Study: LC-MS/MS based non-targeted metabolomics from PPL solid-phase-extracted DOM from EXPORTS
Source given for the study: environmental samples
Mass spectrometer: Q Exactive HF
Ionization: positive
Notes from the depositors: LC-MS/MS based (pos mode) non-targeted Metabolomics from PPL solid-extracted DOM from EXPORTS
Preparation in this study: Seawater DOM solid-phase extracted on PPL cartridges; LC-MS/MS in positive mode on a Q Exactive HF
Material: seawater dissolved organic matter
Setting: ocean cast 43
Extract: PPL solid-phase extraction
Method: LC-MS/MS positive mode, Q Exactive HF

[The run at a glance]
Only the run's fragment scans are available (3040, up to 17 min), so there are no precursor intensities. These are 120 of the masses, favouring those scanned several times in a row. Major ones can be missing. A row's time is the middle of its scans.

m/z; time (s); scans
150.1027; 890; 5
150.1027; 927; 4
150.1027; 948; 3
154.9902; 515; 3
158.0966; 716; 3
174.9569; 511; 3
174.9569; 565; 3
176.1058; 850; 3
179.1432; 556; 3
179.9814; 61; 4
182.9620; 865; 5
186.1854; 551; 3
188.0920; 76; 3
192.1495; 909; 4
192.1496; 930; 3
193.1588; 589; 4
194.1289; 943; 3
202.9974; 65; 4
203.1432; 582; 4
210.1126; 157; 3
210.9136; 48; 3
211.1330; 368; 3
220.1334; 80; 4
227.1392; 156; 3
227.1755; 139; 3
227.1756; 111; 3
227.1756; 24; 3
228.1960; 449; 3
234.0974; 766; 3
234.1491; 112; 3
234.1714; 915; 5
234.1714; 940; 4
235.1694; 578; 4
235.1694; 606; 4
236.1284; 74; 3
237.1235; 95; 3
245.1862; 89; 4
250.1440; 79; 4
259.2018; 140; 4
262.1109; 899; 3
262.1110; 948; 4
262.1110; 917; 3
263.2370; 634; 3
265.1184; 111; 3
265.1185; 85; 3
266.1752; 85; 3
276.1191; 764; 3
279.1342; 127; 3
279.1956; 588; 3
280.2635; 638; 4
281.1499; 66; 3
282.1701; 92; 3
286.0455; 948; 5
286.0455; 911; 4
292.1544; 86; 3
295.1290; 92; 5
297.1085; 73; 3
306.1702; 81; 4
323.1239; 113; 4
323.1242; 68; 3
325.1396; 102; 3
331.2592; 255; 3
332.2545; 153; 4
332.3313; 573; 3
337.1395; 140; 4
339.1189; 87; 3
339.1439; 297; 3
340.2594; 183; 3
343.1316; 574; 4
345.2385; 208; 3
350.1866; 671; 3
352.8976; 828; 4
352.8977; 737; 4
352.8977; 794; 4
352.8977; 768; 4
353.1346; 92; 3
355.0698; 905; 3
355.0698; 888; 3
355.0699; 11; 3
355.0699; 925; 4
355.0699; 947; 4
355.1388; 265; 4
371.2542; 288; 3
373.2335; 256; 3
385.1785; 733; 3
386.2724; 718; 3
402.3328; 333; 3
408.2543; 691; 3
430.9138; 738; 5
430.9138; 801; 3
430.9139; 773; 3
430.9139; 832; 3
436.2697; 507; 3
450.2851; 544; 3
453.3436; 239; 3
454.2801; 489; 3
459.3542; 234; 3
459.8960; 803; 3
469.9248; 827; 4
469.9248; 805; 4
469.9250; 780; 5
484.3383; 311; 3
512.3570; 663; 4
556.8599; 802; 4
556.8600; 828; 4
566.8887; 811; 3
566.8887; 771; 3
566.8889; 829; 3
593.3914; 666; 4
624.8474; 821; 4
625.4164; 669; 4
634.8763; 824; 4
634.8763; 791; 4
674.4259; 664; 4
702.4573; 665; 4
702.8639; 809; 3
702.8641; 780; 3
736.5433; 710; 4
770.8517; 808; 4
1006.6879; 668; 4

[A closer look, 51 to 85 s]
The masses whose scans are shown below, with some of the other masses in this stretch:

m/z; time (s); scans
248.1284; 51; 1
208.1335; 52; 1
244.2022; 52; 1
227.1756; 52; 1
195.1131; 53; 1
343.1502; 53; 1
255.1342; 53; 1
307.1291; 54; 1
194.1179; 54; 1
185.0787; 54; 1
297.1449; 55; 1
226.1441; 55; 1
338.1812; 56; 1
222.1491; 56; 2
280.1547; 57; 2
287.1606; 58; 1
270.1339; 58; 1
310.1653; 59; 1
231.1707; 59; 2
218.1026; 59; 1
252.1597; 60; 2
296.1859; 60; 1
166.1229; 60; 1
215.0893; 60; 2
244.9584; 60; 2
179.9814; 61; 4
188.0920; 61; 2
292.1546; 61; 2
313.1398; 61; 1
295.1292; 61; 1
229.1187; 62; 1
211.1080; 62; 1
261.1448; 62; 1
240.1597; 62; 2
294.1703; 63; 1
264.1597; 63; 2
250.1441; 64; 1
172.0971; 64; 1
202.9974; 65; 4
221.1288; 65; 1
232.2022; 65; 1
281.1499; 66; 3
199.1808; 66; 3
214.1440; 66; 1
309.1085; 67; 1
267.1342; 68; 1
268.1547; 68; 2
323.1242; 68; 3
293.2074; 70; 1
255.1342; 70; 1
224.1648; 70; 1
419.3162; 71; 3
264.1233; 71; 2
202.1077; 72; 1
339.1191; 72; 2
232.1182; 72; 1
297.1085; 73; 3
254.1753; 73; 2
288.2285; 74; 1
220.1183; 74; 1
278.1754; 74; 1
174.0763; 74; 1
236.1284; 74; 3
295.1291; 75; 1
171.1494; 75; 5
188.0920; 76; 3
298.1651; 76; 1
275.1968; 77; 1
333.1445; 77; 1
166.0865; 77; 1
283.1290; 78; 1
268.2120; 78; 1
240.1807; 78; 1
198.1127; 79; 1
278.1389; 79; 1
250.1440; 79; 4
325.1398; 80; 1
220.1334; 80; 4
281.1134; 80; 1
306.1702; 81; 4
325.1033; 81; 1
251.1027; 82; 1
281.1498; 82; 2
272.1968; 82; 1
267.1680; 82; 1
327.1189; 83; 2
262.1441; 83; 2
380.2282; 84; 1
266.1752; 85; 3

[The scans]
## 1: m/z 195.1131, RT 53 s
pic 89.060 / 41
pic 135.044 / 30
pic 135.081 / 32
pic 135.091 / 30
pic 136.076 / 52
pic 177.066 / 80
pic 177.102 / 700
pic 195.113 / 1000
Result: Composition C10H15N2O2+; not identified further.
Structure candidates for C10H14N2O2 [M+H]+, most likely first: Laccarin, CC(O)=C1C(O)=NC2C1=NCCC2C (0.11) | other (0.89)
Assigned peaks: 135.044: C8H7O2+ | 135.081: C9H11O+ | 135.091: C8H11N2+ | 136.076: C8H10NO+ | 177.102: C10H13N2O+ | 195.113: C10H15N2O2+ (precursor)

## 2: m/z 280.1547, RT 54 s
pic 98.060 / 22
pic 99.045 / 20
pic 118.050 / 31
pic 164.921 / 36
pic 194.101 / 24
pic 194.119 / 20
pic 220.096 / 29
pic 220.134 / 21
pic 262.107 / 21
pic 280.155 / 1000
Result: Composition C15H22NO4+; not identified further. This scan alone may not settle the call.
Assigned peaks: 98.060: C5H8NO+ | 99.045: C5H7O2+ | 118.050: C4H8NO3+ | 194.119: C11H16NO2+ | 220.134: C13H18NO2+ | 280.155: C15H22NO4+ (precursor)

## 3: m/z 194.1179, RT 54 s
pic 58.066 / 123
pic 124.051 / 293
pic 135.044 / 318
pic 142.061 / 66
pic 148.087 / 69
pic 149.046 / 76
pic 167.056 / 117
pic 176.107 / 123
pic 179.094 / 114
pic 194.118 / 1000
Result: Tentative composition C11H16NO2+.

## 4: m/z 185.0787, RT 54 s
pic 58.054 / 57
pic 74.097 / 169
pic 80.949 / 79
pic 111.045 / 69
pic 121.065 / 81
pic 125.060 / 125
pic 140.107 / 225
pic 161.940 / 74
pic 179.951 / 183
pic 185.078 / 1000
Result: By mass alone: 111.045 C6H7O2+. No formula scored well. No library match.

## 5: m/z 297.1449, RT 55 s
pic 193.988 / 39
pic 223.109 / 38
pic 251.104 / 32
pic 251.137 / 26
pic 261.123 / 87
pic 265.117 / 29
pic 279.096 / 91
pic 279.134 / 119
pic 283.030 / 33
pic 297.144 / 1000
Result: Tentative composition C14H21N2O5+. This scan alone may not settle the call.

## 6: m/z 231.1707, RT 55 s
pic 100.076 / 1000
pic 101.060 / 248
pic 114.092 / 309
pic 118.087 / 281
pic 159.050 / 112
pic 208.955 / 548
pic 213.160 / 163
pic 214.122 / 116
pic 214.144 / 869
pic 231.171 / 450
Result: C11H23N2O3+; most likely C11H22N2O3 as [M+H]+. No structure assigned. Class: Fatty Acyls.
Structure candidates for C11H22N2O3 [M+H]+, most likely first: 5-(6-aminohexanoylamino)pentanoic acid, NCCCCCC(=O)NCCCCC(=O)O (0.38) | other (0.62)
Assigned peaks: 100.076: C5H10NO+ | 101.060: C5H9O2+ | 114.092: C6H12NO+ | 118.087: C5H12NO2+ | 213.160: C11H21N2O2+ | 214.144: C11H20NO3+ | 231.171: C11H23N2O3+ (precursor)

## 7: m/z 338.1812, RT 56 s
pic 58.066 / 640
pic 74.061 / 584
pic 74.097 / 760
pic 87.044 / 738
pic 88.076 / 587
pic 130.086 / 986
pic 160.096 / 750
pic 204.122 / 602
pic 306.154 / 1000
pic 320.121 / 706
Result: Tentative composition C14H28NO8+.
Assigned peaks: 58.066: C3H8N+ | 74.061: C3H8NO+ | 74.097: C4H12N+ | 87.044: C4H7O2+ | 88.076: C4H10NO+ | 130.086: C6H12NO2+ | 160.096: C7H14NO3+

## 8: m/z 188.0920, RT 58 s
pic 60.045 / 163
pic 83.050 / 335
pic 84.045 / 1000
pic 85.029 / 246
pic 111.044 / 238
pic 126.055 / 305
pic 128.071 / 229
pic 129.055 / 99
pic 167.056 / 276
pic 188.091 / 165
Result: Composition C8H14NO4+; not identified further.
Assigned peaks: 60.045: C2H6NO+ | 83.050: C5H7O+ | 84.045: C4H6NO+ | 85.029: C4H5O2+ | 111.044: C6H7O2+ | 126.055: C6H8NO2+ | 128.071: C6H10NO2+ | 129.055: C6H9O3+ | 188.091: C8H14NO4+ (precursor)

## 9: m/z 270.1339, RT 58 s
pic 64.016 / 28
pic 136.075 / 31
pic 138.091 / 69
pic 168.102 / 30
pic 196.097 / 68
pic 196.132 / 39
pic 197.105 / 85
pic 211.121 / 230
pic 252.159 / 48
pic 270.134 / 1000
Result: Tentative composition C13H20NO5+. Another ion of the same compound would help confirm this.
Assigned peaks: 136.075: C8H10NO+ | 138.091: C8H12NO+ | 168.102: C9H14NO2+ | 196.097: C10H14NO3+ | 197.105: C10H15NO3+• | 211.121: C11H17NO3+• | 270.134: C13H20NO5+ (precursor)

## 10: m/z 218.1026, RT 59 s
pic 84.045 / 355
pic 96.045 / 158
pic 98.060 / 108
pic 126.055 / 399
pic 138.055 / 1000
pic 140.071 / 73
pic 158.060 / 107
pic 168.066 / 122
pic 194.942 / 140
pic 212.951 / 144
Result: Composition C9H16NO5+; not identified further.
Structure candidates, most likely first: COC1C(O)C(CO)OC(O)C1NC(C)=O as [M+H-H2O]+ (0.07) | COCC1OC(O)C(NC(C)=O)C(O)C1O as [M+H-H2O]+ (0.05) | COC1C(CO)OC(O)C(NC(C)=O)C1O as [M+H-H2O]+ (0.04) | COC1C2COC(O2)C(NC(C)=O)C1O as [M+H]+ (0.03) | other (0.81)
Assigned peaks: 84.045: C4H6NO+ | 96.045: C5H6NO+ | 98.060: C5H8NO+ | 126.055: C6H8NO2+ | 138.055: C7H8NO2+ | 140.071: C7H10NO2+ | 168.066: C8H10NO3+

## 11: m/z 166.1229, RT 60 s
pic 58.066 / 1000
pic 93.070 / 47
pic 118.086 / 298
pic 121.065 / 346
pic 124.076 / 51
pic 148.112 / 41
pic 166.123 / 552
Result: Composition C10H16NO+; not identified further.
Assigned peaks: 58.066: C3H8N+ | 93.070: C7H9+ | 121.065: C8H9O+ | 124.076: C7H10NO+ | 148.112: C10H14N+ | 166.123: C10H16NO+ (precursor)

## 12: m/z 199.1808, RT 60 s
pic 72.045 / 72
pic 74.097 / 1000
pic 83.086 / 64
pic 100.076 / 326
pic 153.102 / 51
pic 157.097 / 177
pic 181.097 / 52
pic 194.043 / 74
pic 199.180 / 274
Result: C11H23N2O+; most likely C11H22N2O as [M+H]+. No structure assigned.
Structure candidates for C11H22N2O [M+H]+, most likely first: 3-cyclohexyl-1,1-diethylurea, CCN(CC)C(=O)NC1CCCCC1 (0.20) | other (0.80)
Assigned peaks: 72.045: C3H6NO+ | 74.097: C4H12N+ | 83.086: C6H11+ | 100.076: C5H10NO+ | 199.180: C11H23N2O+ (precursor)

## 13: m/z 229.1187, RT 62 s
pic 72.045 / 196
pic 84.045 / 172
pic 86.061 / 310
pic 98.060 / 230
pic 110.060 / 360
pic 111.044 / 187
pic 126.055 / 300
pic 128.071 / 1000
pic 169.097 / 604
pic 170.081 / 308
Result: Composition C10H17N2O4+; not identified further.
Structure candidates for C10H18N2O5 [M+H-H2O]+, most likely first: CC(=O)NC1C(O)OC(C)C(O)C1NC(C)=O (0.07) | 2,4-diacetamido-2,4,6-trideoxy-altrose, CC(=O)NC1C(C)OC(O)C(NC(C)=O)C1O (0.05) | other (0.88)
Assigned peaks: 72.045: C3H6NO+ | 84.045: C4H6NO+ | 86.061: C4H8NO+ | 98.060: C5H8NO+ | 110.060: C6H8NO+ | 111.044: C6H7O2+ | 126.055: C6H8NO2+ | 128.071: C6H10NO2+ | 169.097: C8H13N2O2+ | 170.081: C8H12NO3+

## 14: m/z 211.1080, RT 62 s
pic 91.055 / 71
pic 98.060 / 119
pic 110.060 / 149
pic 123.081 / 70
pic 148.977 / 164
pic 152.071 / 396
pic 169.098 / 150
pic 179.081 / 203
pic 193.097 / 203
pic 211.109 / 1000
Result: Composition C10H15N2O3+; not identified further.
Assigned peaks: 91.055: C7H7+ | 98.060: C5H8NO+ | 110.060: C6H8NO+ | 123.081: C8H11O+ | 152.071: C8H10NO2+ | 169.098: C8H13N2O2+ | 179.081: C9H11N2O2+ | 193.097: C10H13N2O2+ | 211.109: C10H15N2O3+ (precursor)

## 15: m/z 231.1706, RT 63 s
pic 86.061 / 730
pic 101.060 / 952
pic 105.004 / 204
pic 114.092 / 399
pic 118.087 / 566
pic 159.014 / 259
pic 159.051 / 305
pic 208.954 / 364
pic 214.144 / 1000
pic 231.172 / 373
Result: C11H23N2O3+; most likely C11H22N2O3 as [M+H]+. No structure assigned.
Assigned peaks: 86.061: C4H8NO+ | 101.060: C5H9O2+ | 114.092: C6H12NO+ | 118.087: C5H12NO2+ | 214.144: C11H20NO3+ | 231.172: C11H23N2O3+ (precursor)

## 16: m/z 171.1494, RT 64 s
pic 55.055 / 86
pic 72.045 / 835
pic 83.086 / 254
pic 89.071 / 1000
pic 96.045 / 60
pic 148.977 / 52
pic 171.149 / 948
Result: C9H19N2O+; most likely C9H18N2O as [M+H]+. No structure assigned.
Structure candidates for C9H18N2O [M+H]+, most likely first: 3-Cyclohexyl-1,1-dimethylurea, CN(C)C(=O)NC1CCCCC1 (0.14) | other (0.86)
Assigned peaks: 55.055: C4H7+ | 72.045: C3H6NO+ | 83.086: C6H11+ | 89.071: C3H9N2O+ | 171.149: C9H19N2O+ (precursor)

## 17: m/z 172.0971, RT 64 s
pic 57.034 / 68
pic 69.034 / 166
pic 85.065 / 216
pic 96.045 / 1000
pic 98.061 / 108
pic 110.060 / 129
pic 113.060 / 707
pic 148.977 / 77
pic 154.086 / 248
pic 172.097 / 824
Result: Composition C8H14NO3+; not identified further.
Assigned peaks: 57.034: C3H5O+ | 69.034: C4H5O+ | 85.065: C5H9O+ | 96.045: C5H6NO+ | 98.061: C5H8NO+ | 110.060: C6H8NO+ | 113.060: C6H9O2+ | 154.086: C8H12NO2+ | 172.097: C8H14NO3+ (precursor)

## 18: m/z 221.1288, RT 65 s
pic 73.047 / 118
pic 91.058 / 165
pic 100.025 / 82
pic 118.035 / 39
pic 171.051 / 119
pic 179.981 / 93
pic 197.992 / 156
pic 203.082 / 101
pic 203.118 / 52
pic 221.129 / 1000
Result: Tentative composition C12H17N2O2+. Another ion of the same compound would help confirm this.

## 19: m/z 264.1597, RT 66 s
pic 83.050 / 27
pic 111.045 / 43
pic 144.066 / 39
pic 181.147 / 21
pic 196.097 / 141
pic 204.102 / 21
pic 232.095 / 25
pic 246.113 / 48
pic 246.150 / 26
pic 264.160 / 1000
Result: Composition C15H22NO3+; not identified further.
Assigned peaks: 83.050: C5H7O+ | 111.045: C6H7O2+ | 144.066: C6H10NO3+ | 196.097: C10H14NO3+ | 204.102: C12H14NO2+ | 246.150: C15H20NO2+ | 264.160: C15H22NO3+ (precursor)

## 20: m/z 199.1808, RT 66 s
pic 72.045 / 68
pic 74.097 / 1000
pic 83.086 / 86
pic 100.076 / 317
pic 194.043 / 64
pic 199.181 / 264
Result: C11H23N2O+; most likely C11H22N2O as [M+H]+. No structure assigned.
Structure candidates for C11H22N2O [M+H]+, most likely first: 3-cyclohexyl-1,1-diethylurea, CCN(CC)C(=O)NC1CCCCC1 (0.20) | other (0.80)
Assigned peaks: 72.045: C3H6NO+ | 74.097: C4H12N+ | 83.086: C6H11+ | 100.076: C5H10NO+ | 199.181: C11H23N2O+ (precursor)

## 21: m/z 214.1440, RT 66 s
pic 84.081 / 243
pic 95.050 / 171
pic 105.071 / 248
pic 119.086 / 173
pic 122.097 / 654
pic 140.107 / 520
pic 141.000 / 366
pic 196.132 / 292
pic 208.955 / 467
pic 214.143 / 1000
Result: Composition C11H20NO3+; not identified further.
Assigned peaks: 84.081: C5H10N+ | 95.050: C6H7O+ | 105.071: C8H9+ | 119.086: C9H11+ | 122.097: C8H12N+ | 140.107: C8H14NO+ | 214.143: C11H20NO3+ (precursor)

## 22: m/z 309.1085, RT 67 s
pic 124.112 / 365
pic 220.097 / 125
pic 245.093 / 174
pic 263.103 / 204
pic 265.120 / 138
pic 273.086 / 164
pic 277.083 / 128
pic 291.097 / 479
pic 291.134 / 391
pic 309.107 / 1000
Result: C14H17N2O6+; most likely C14H16N2O6 as [M+H]+. No structure assigned.
Structure candidates for C14H16N2O6 [M+H]+, most likely first: Indicaxanthin, O=C([O-])C1=CC(=CC=[N+]2CCCC2C(=O)O)CC(C(=O)O)N1 (0.15) | O=CNC1=C(O)CC2C(=O)C(C(=O)O)C(O)N(C3CC3)C2=C1 (0.03) | other (0.82)
Assigned peaks: 124.112: C8H14N+ | 220.097: C12H14NO3+ | 245.093: C13H13N2O3+ | 263.103: C13H15N2O4+ | 265.120: C13H17N2O4+ | 277.083: C13H13N2O5+ | 309.107: C14H17N2O6+ (precursor)

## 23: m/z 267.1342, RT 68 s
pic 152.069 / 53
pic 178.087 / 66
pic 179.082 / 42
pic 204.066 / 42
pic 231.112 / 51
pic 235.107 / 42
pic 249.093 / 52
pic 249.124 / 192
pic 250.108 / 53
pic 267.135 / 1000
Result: Tentative composition C13H19N2O4+.
Assigned peaks: 178.087: C10H12NO2+ | 179.082: C9H11N2O2+ | 204.066: C11H10NO3+ | 249.124: C13H17N2O3+ | 250.108: C13H16NO4+ | 267.135: C13H19N2O4+ (precursor)

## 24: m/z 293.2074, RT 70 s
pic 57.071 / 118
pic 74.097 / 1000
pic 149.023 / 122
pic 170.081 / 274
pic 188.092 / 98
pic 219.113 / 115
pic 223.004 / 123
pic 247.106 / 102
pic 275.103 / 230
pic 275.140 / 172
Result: Tentative composition C13H29N2O5+. Another ion of the same compound would help confirm this.

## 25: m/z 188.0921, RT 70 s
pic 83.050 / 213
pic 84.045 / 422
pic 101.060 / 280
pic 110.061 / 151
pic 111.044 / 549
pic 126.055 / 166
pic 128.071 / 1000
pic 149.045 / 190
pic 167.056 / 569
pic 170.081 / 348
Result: Composition C8H14NO4+; not identified further. Class: Organooxygen compounds.
Assigned peaks: 83.050: C5H7O+ | 84.045: C4H6NO+ | 101.060: C5H9O2+ | 110.061: C6H8NO+ | 111.044: C6H7O2+ | 126.055: C6H8NO2+ | 128.071: C6H10NO2+ | 170.081: C8H12NO3+

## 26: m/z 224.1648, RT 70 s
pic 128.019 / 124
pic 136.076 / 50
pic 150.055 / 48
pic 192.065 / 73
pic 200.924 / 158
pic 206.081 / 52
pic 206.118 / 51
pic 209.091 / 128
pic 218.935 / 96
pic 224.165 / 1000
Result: Tentative composition C13H22NO2+. This scan alone may not settle the call.

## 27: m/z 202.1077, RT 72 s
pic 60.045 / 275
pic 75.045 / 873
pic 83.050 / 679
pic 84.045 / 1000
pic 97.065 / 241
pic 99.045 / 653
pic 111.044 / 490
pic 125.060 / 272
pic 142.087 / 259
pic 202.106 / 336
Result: Composition C9H16NO4+; not identified further.
Assigned peaks: 60.045: C2H6NO+ | 75.045: C3H7O2+ | 83.050: C5H7O+ | 84.045: C4H6NO+ | 97.065: C6H9O+ | 99.045: C5H7O2+ | 111.044: C6H7O2+ | 125.060: C7H9O2+ | 142.087: C7H12NO2+ | 202.106: C9H16NO4+ (precursor)

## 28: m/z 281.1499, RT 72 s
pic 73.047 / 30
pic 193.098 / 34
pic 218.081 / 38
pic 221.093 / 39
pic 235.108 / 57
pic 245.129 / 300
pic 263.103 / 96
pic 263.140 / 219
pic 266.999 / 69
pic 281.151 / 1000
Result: Composition C14H21N2O4+; not identified further.
Assigned peaks: 193.098: C10H13N2O2+ | 221.093: C11H13N2O3+ | 235.108: C12H15N2O3+ | 245.129: C14H17N2O2+ | 263.140: C14H19N2O3+ | 281.151: C14H21N2O4+ (precursor)

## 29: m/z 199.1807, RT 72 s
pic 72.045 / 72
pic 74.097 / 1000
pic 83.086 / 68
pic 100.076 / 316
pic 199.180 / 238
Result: C11H23N2O+; most likely C11H22N2O as [M+H]+. No structure assigned. Class: Organic carbonic acids and derivatives.
Structure candidates for C11H22N2O [M+H]+, most likely first: 3-cyclohexyl-1,1-diethylurea, CCN(CC)C(=O)NC1CCCCC1 (0.20) | other (0.80)
Assigned peaks: 72.045: C3H6NO+ | 74.097: C4H12N+ | 83.086: C6H11+ | 100.076: C5H10NO+ | 199.180: C11H23N2O+ (precursor)

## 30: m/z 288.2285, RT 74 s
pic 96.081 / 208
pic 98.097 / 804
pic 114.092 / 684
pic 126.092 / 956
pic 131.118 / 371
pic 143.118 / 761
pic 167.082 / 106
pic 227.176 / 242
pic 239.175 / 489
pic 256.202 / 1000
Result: Losses from the precursor: CH4O to 256.202. By mass alone: 131.118 C6H15N2O+, 126.092 C7H12NO+, 114.092 C6H12NO+, 98.097 C6H12N+, 96.081 C6H10N+. No formula scored well. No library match.

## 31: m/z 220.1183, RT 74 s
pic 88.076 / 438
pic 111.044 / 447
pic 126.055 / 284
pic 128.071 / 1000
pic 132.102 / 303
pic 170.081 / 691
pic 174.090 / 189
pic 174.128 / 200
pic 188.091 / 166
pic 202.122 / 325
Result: C9H18NO5+; most likely C9H17NO5 as [M+H]+. No structure assigned.
Assigned peaks: 88.076: C4H10NO+ | 111.044: C6H7O2+ | 126.055: C6H8NO2+ | 128.071: C6H10NO2+ | 132.102: C6H14NO2+ | 170.081: C8H12NO3+

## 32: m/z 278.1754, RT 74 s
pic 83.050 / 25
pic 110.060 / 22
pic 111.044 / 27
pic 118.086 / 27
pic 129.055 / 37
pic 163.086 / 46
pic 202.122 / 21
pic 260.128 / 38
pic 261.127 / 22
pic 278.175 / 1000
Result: Tentative composition C16H24NO3+. This scan alone may not settle the call.

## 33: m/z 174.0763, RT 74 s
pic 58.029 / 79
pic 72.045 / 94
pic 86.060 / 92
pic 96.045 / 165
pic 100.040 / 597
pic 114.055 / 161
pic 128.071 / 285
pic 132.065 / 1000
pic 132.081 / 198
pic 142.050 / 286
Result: Composition C7H12NO4+; not identified further.
Assigned peaks: 58.029: C2H4NO+ | 72.045: C3H6NO+ | 86.060: C4H8NO+ | 96.045: C5H6NO+ | 100.040: C4H6NO2+ | 114.055: C5H8NO2+ | 128.071: C6H10NO2+ | 132.065: C5H10NO3+ | 142.050: C6H8NO3+

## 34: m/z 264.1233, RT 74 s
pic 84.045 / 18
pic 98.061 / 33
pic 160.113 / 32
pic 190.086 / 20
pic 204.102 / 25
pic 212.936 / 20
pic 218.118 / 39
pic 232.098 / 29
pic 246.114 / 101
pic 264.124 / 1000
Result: Composition C14H18NO4+; not identified further.
Assigned peaks: 84.045: C4H6NO+ | 98.061: C5H8NO+ | 160.113: C11H14N+ | 190.086: C11H12NO2+ | 218.118: C13H16NO2+ | 232.098: C13H14NO3+ | 246.114: C14H16NO3+ | 264.124: C14H18NO4+ (precursor)

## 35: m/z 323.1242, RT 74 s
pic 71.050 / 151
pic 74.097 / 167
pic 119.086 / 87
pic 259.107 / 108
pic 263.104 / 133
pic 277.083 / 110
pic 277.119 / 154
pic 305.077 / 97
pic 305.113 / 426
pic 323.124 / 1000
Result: Tentative composition C15H19N2O6+.
Assigned peaks: 71.050: C4H7O+ | 74.097: C4H12N+ | 119.086: C9H11+ | 263.104: C13H15N2O4+ | 277.083: C13H13N2O5+ | 277.119: C14H17N2O4+ | 305.113: C15H17N2O5+ | 323.124: C15H19N2O6+ (precursor)

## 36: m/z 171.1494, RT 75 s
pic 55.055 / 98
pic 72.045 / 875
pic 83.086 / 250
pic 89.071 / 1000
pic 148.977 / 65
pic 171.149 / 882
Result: C9H19N2O+; most likely C9H18N2O as [M+H]+. No structure assigned.
Structure candidates for C9H18N2O [M+H]+, most likely first: 3-Cyclohexyl-1,1-dimethylurea, CN(C)C(=O)NC1CCCCC1 (0.14) | other (0.86)
Assigned peaks: 55.055: C4H7+ | 72.045: C3H6NO+ | 83.086: C6H11+ | 89.071: C3H9N2O+ | 171.149: C9H19N2O+ (precursor)

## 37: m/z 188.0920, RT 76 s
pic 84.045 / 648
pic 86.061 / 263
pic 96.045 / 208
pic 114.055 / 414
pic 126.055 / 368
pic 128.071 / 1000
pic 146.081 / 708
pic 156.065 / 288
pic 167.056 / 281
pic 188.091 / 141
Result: Composition C8H14NO4+; not identified further. May be an in-source fragment.
Assigned peaks: 84.045: C4H6NO+ | 86.061: C4H8NO+ | 96.045: C5H6NO+ | 114.055: C5H8NO2+ | 126.055: C6H8NO2+ | 128.071: C6H10NO2+ | 146.081: C6H12NO3+ | 156.065: C7H10NO3+ | 188.091: C8H14NO4+ (precursor)

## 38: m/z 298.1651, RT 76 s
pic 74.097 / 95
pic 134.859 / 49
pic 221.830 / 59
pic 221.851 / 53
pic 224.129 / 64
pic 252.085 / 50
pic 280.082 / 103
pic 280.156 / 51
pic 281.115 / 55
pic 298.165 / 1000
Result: Composition C15H24NO5+; not identified further. Another ion of the same compound would help confirm this.

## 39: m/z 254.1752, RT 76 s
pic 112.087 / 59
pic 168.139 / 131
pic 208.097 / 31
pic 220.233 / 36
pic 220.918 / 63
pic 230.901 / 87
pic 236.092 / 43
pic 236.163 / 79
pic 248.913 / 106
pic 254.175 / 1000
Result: Composition C14H24NO3+; not identified further. Another ion of the same compound would help confirm this.

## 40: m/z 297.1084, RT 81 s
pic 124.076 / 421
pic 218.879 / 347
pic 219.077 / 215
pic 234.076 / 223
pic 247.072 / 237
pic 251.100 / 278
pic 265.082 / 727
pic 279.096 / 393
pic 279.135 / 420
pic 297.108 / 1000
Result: C13H17N2O6+; most likely C13H16N2O6 as [M+H]+. No structure assigned.

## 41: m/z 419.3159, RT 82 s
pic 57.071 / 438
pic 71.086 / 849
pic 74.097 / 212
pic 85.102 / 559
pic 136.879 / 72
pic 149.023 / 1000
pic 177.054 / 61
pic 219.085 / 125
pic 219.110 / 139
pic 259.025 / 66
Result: C26H43O4+; most likely C26H42O4 as [M+H]+. No structure assigned. Class: Benzene and substituted derivatives.
Assigned peaks: 57.071: C4H9+ | 71.086: C5H11+ | 85.102: C6H13+ | 149.023: C8H5O3+

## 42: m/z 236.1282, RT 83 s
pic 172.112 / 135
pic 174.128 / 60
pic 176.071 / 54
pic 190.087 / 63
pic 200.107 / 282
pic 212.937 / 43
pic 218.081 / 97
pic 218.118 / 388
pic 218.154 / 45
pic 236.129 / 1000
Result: C13H18NO3+; most likely C13H17NO3 as [M+H]+. No structure assigned.
Structure candidates for C13H17NO3 [M+H]+, most likely first: Virosine B, O=C1C=C2CC3C(O)CC2(O1)C1CCCCN31 (0.08) | O=C1C=C2CC(O)C3CC2(O1)C1CCCCN31 (0.04) | other (0.88)
Assigned peaks: 172.112: C12H14N+ | 174.128: C12H16N+ | 176.071: C10H10NO2+ | 190.087: C11H12NO2+ | 200.107: C13H14NO+ | 218.118: C13H16NO2+ | 236.129: C13H18NO3+ (precursor)

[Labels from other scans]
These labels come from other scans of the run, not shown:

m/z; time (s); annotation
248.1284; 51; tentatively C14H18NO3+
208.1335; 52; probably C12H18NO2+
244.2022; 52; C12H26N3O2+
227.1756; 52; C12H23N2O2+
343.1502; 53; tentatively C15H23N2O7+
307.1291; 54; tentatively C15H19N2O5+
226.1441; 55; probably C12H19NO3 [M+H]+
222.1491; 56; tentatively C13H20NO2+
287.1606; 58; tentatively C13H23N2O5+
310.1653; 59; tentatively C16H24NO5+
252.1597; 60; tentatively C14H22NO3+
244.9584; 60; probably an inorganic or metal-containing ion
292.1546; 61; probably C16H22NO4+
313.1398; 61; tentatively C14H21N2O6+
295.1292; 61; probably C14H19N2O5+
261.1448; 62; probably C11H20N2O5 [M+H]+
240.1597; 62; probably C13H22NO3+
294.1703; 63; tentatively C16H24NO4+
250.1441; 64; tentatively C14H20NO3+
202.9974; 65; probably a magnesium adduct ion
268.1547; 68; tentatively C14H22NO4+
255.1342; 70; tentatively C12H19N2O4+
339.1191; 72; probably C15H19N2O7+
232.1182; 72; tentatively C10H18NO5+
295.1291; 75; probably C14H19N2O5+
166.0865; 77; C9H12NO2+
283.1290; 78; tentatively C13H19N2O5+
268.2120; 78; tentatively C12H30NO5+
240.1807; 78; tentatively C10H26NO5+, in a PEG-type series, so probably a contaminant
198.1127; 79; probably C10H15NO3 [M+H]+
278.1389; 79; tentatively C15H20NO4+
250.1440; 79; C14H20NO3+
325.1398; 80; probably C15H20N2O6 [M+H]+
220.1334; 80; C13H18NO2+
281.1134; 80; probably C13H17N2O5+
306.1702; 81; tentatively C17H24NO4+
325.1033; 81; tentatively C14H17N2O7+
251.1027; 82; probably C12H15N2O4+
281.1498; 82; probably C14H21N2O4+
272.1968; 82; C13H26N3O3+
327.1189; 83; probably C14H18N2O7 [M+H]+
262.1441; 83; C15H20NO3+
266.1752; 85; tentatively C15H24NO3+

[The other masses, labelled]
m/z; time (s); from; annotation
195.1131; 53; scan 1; C10H15N2O2+
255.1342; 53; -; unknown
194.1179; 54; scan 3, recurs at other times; tentatively C11H16NO2+ (perhaps background, or a peak's tail)
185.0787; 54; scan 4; unknown
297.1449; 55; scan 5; tentatively C14H21N2O5+
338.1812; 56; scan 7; tentatively C14H28NO8+
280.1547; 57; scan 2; probably C15H22NO4+
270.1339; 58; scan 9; tentatively C13H20NO5+
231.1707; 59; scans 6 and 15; probably C11H22N2O3 [M+H]+
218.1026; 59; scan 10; C9H16NO5+
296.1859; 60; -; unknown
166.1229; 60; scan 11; C10H16NO+
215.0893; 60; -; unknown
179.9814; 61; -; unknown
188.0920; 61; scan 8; C8H14NO4+
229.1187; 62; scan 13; C10H17N2O4+
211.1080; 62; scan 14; C10H15N2O3+
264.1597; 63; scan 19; C15H22NO3+
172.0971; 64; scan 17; C8H14NO3+
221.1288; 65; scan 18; tentatively C12H17N2O2+
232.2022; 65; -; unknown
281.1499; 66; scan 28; C14H21N2O4+
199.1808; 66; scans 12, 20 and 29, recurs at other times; probably C11H22N2O [M+H]+ (perhaps background, or a peak's tail)
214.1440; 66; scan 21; C11H20NO3+
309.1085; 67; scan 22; probably C14H16N2O6 [M+H]+
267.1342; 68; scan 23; tentatively C13H19N2O4+
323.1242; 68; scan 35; tentatively C15H19N2O6+
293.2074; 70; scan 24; tentatively C13H29N2O5+
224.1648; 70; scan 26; tentatively C13H22NO2+
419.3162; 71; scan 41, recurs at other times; probably C26H42O4 [M+H]+ (perhaps background, or a peak's tail)
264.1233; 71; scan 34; C14H18NO4+
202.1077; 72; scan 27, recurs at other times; C9H16NO4+ (perhaps background, or a peak's tail)
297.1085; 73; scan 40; probably C13H16N2O6 [M+H]+
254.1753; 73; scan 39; probably C14H24NO3+
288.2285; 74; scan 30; unknown
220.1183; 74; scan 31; probably C9H17NO5 [M+H]+
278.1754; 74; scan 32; tentatively C16H24NO3+
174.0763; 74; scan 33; C7H12NO4+
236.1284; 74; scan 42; probably C13H17NO3 [M+H]+
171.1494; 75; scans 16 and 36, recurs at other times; probably C9H18N2O [M+H]+ (perhaps background, or a peak's tail)
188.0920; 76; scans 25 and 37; C8H14NO4+
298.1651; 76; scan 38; probably C15H24NO5+
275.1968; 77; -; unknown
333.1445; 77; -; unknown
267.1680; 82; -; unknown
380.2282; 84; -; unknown